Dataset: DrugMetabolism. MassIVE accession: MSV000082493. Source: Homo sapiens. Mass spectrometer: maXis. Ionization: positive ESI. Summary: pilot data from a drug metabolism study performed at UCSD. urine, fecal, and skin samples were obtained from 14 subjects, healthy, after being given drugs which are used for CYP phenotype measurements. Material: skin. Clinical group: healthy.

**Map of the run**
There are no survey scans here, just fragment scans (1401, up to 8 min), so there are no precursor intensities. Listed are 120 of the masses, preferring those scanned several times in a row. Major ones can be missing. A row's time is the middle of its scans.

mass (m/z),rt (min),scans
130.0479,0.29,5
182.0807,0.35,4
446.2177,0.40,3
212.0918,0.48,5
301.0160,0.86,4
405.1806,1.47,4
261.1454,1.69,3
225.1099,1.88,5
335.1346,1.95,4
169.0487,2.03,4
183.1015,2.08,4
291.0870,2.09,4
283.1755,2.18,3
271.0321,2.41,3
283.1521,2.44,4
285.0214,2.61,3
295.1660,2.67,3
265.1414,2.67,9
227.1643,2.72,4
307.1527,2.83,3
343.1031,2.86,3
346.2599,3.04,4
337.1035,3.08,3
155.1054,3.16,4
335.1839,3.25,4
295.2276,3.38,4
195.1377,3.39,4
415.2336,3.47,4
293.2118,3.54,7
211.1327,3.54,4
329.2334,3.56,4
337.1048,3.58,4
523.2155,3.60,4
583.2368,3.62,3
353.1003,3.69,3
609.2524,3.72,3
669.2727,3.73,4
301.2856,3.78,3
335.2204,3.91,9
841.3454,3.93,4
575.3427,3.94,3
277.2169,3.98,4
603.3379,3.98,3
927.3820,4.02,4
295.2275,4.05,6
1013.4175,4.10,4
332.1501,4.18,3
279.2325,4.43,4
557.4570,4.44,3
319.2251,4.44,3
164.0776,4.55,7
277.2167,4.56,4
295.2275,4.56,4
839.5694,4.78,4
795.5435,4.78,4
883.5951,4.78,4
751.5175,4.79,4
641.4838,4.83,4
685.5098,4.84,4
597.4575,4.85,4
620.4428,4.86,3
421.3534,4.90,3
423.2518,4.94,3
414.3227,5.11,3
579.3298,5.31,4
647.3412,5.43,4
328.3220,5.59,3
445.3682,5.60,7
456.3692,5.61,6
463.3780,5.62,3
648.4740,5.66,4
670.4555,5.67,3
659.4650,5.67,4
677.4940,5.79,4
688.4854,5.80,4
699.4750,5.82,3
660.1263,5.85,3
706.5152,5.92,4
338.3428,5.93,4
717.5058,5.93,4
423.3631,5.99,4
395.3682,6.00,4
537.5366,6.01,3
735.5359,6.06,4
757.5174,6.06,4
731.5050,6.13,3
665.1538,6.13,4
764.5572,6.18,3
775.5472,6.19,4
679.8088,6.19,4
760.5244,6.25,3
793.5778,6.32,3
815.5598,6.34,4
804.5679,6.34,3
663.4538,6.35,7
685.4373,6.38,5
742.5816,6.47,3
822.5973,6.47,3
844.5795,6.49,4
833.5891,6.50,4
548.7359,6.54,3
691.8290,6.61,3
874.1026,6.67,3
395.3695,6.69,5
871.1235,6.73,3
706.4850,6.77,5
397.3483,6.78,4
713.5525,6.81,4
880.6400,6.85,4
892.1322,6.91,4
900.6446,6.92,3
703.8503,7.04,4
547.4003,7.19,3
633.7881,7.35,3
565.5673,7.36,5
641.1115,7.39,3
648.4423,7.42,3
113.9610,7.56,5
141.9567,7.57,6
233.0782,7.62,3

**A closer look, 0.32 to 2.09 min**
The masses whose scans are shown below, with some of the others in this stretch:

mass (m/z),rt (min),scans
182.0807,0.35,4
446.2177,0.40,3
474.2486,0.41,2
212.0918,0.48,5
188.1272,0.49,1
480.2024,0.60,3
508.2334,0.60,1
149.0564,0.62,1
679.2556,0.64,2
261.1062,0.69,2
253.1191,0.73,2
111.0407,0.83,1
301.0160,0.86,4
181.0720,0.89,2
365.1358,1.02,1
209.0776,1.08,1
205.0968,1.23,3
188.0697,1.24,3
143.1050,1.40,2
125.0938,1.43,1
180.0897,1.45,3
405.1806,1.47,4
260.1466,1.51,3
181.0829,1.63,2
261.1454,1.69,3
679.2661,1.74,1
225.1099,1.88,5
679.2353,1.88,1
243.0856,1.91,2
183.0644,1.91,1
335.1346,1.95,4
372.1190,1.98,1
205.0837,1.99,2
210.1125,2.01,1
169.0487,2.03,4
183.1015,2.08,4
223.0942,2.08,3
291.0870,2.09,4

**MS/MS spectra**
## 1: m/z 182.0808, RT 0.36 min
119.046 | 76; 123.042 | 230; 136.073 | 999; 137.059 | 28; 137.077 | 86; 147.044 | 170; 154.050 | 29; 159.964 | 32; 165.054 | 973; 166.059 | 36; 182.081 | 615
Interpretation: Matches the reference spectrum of Tyrosine. Formula C9H11NO3, ion [M+H]+, structure NC(Cc1ccc(O)cc1)C(=O)O. Belongs to Organic acids and derivatives / Carboxylic acids and derivatives.
Peak formulas, by exact mass: 182.081 C9H12NO3+ precursor; 165.054 C9H9O3+; 147.044 C9H7O2+; 123.042 C7H7O2+

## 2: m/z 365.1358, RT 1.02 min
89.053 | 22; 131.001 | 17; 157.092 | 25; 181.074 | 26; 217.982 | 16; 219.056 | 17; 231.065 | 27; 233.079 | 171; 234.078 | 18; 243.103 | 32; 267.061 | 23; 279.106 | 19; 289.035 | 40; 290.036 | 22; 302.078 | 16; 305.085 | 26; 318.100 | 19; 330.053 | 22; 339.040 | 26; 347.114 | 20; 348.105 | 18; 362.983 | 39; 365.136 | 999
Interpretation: Ion formula probably C20H22NaO5+. Another ion of the same compound would help confirm this.

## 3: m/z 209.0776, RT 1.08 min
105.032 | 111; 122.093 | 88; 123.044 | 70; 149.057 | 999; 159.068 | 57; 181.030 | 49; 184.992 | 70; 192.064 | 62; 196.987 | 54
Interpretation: Ion formula probably C9H14NaO4+.
Peak formulas, by exact mass: 149.057 C7H10NaO2+; 123.044 C7H7O2+

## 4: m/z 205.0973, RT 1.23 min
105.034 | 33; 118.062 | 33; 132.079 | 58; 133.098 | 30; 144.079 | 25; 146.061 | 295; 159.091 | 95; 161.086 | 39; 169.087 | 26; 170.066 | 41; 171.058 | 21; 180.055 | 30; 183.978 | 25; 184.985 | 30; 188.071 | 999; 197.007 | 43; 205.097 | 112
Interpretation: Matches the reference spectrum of Tryptophan. Formula C11H12N2O2, ion [M+H]+, structure c1cccc2c(CC(N)C(=O)O)c[nH]c12. The isomer O=C(O)CNCc1c[nH]c2ccccc12 fits about as well. Compound class: Organoheterocyclic compounds / Indoles and derivatives.
Peak formulas, by exact mass: 205.097 C11H13N2O2+ precursor; 188.071 C11H10NO2+; 159.091 C10H11N2+; 146.061 C9H8NO+; 144.079 C10H10N+; 132.079 C9H10N+

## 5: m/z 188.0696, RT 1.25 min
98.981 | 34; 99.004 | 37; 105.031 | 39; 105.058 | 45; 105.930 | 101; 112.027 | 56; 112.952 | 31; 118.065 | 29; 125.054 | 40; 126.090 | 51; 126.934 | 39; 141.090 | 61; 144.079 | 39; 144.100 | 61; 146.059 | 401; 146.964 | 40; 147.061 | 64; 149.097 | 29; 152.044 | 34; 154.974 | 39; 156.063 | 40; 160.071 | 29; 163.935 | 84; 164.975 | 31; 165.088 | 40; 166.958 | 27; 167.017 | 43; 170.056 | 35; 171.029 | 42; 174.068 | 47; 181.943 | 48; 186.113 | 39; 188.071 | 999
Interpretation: Comes out with scan 4, and the two masses fit one molecule, C11H12N2O2, as [M+H]+ there and [M+H-NH3]+ here. So this ion is probably C11H10NO2+.

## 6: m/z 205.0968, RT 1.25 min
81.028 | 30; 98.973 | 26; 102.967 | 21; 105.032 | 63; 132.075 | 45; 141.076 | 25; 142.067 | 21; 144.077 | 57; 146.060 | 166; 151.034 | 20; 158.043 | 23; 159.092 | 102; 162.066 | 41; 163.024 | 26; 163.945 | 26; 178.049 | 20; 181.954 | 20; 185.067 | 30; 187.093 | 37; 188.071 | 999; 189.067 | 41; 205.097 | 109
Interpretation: [M+H]+ of C11H12N2O2, probably Tryptophan, NC(Cc1c[nH]c2ccccc12)C(=O)O. Likely class: Indoles and derivatives.
Peak formulas, by exact mass: 205.097 C11H13N2O2+ precursor; 189.067 C10H9N2O2+; 188.071 C11H10NO2+; 159.092 C10H11N2+ tryptophan immonium; 146.060 C9H8NO+; 105.032 C7H5O+
Ranked candidates for C11H12N2O2 [M+H]+: Tryptophan, NC(Cc1c[nH]c2ccccc12)C(=O)O, p=71%; 2-(1H-indol-3-ylmethylamino)acetic acid, O=C(O)CNCc1c[nH]c2ccccc12, p=5%; not listed, p=24%

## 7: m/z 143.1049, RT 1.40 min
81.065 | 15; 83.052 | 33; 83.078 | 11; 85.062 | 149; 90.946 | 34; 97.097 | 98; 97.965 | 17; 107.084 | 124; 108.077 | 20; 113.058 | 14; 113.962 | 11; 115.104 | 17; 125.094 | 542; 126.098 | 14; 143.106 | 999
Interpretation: Ion C8H15O2+, likely [M+H]+ of C8H14O2; structure open. This scan alone may not settle the call.
Peak formulas, by exact mass: 143.106 C8H15O2+ precursor; 125.094 C8H13O+; 107.084 C8H11+

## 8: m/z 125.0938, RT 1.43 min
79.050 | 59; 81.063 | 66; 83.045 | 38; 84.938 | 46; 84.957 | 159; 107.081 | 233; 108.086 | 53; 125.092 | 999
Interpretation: Ion formula probably C6H14NaO+.
Peak formulas, by exact mass: 125.092 C6H14NaO+ precursor; 83.045 C3H8NaO+
Ranked candidates for C6H14O [M+Na]+: Ethyl tert-butyl ether, CCOC(C)(C)C, p=14%; 2-Hexanol, CCCCC(C)O, p=6%; 2-Ethyl-1-butanol, CCC(CC)CO, p=5%; 3-Methyl-2-pentanol, CCC(C)C(C)O, p=5%; Pinacolyl alcohol, CC(O)C(C)(C)C, p=5%; not listed, p=65%

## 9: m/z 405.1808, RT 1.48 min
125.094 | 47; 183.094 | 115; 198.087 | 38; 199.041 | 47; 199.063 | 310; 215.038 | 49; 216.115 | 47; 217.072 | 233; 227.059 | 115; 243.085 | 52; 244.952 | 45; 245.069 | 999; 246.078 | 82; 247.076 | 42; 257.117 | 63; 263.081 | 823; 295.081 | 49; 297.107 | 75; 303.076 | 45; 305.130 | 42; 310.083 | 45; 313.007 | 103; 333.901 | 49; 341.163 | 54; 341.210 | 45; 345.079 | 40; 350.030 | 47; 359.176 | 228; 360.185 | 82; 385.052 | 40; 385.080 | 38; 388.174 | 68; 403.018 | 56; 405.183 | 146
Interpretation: Ion formula probably C24H25N2O4+. This scan alone may not settle the call.
Peak formulas, by exact mass: 405.183 C24H25N2O4+ precursor; 359.176 C23H23N2O2+; 341.163 C23H21N2O+; 310.083 C21H12NO2+; 305.130 C19H17N2O2+; 303.076 C18H11N2O3+; 263.081 C16H11N2O2+; 257.117 C16H17O3+; 247.076 C17H11O2+; 245.069 C16H9N2O+; 125.094 C8H13O+

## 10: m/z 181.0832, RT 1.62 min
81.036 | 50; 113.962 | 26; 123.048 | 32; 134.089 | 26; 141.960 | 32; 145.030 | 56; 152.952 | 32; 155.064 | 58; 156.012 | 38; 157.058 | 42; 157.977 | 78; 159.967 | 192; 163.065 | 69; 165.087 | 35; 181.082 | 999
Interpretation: Likely inorganic or metal-containing ion. This scan alone may not settle the call.

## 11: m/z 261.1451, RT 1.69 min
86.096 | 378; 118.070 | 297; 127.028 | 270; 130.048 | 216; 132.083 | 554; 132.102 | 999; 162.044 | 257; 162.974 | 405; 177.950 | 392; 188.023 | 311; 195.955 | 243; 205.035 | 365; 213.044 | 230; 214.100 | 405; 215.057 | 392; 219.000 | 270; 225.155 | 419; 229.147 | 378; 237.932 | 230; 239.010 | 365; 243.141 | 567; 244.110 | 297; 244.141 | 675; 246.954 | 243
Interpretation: Ion formula probably C11H21N2O5+. This scan alone may not settle the call.

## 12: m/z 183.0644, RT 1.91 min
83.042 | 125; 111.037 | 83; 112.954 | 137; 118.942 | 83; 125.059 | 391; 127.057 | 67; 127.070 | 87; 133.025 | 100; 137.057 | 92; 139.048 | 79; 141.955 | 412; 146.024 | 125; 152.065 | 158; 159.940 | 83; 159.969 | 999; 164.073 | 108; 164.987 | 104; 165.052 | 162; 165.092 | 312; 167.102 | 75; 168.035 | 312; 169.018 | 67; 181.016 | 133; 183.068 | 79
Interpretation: Ion formula probably C9H11O4+. This scan alone may not settle the call. Some main peaks are unassigned, so the spectrum may be mixed.

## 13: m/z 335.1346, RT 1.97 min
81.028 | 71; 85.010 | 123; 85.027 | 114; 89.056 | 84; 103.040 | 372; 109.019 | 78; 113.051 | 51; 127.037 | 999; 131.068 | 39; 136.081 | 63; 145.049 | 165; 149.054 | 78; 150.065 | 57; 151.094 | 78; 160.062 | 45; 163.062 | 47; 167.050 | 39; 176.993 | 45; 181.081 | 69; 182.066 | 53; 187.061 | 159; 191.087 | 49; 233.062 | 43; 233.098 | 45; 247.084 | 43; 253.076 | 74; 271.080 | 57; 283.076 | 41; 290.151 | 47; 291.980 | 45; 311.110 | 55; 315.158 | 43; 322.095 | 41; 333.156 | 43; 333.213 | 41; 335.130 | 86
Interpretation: Ion formula C14H23O9+; adduct and structure open. This scan alone may not settle the call.
Peak formulas, by exact mass: 335.130 C14H23O9+ precursor; 271.080 C12H15O7+; 187.061 C8H11O5+; 151.094 C6H15O4+; 145.049 C6H9O4+; 127.037 C6H7O3+; 103.040 C4H7O3+; 85.027 C4H5O2+

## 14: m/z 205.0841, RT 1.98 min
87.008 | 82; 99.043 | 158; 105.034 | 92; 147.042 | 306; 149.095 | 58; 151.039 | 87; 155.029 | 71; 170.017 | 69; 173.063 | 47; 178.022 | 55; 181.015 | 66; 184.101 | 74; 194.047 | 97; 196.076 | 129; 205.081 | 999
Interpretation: Ion formula probably C10H14NaO3+. This scan alone may not settle the call.
Peak formulas, by exact mass: 205.081 C10H14NaO3+ precursor; 105.034 C7H5O+; 87.008 C3H3O3+

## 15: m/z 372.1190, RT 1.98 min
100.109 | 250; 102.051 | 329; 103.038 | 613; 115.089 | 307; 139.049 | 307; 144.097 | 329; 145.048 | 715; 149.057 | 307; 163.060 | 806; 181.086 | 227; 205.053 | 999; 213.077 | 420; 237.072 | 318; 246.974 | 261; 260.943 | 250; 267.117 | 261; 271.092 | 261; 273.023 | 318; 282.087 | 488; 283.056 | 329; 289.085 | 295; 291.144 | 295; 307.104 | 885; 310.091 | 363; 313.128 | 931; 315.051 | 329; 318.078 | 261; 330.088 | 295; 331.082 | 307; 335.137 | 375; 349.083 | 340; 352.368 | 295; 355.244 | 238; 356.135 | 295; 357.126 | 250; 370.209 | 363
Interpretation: Small ions: 103.038 C4H7O3+. No confident formula. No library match.

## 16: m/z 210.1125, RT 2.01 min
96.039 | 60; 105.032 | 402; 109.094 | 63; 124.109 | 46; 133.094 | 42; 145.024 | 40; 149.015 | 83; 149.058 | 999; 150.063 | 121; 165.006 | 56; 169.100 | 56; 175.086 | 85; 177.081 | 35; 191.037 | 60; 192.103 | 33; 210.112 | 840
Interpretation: Ion formula C11H16NO3+; adduct and structure open. Likely class: Benzene and substituted derivatives. This scan alone may not settle the call.
Peak formulas, by exact mass: 210.112 C11H16NO3+ precursor; 149.058 C9H9O2+; 105.032 C7H5O+

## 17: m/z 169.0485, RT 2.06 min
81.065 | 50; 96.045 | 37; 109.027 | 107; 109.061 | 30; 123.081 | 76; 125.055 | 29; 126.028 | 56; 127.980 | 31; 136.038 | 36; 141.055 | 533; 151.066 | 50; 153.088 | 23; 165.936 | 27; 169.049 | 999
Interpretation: Ion C8H9O4+, likely [M+H]+ of C8H8O4; structure open.
Peak formulas, by exact mass: 169.049 C8H9O4+ precursor; 141.055 C7H9O3+; 109.027 C6H5O2+
Ranked candidates for C8H8O4 [M+H]+: 2,6-Dimethoxyquinone, COC1=CC(=O)C=C(OC)C1=O, p=39%; (3-hydroxy-4-methoxyphenyl) formate, COc1ccc(OC=O)cc1O, p=7%; (4-hydroxy-3-methoxyphenyl) formate, COc1cc(OC=O)ccc1O, p=6%; not listed, p=48%

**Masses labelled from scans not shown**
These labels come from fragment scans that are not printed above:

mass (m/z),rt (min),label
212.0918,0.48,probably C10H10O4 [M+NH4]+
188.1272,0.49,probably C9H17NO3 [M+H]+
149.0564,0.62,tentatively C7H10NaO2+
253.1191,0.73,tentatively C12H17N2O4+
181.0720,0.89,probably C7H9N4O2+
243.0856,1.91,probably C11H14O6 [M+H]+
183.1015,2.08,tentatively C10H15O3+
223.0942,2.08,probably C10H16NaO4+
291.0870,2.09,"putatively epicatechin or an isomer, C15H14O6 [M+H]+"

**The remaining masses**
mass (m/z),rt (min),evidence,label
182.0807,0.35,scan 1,"putatively Tyrosine, C9H11NO3 [M+H]+"
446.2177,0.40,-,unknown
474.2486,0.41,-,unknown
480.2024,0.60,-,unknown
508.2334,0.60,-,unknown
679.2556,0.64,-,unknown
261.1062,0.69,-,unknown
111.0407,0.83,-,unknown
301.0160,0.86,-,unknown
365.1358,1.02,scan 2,tentatively C20H22NaO5+
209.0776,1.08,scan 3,tentatively C9H14NaO4+
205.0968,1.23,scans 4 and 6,"putatively Tryptophan or an isomer, C11H12N2O2 [M+H]+"
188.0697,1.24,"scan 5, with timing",probably [M+H-NH3]+ of the molecule that gives 205.0968 (putatively Tryptophan or an isomer)
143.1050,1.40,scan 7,probably C8H14O2 [M+H]+
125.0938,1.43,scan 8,tentatively C6H14NaO+
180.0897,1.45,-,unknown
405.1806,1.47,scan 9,tentatively C24H25N2O4+
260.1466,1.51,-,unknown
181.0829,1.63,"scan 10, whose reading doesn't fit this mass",unknown
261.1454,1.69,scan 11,tentatively C11H21N2O5+
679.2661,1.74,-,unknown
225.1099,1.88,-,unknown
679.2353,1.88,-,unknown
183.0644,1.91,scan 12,tentatively C9H11O4+ (the spectrum may be mixed)
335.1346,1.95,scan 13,probably C14H23O9+
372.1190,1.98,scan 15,unknown
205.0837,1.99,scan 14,tentatively C10H14NaO3+
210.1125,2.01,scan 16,probably C11H16NO3+
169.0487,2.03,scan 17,probably C8H8O4 [M+H]+

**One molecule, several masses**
- At 1.23 min, 2 masses probably come from one molecule, putatively Tryptophan or an isomer (C11H12N2O2): 205.0968 [M+H]+ and 188.0697 [M+H-NH3]+.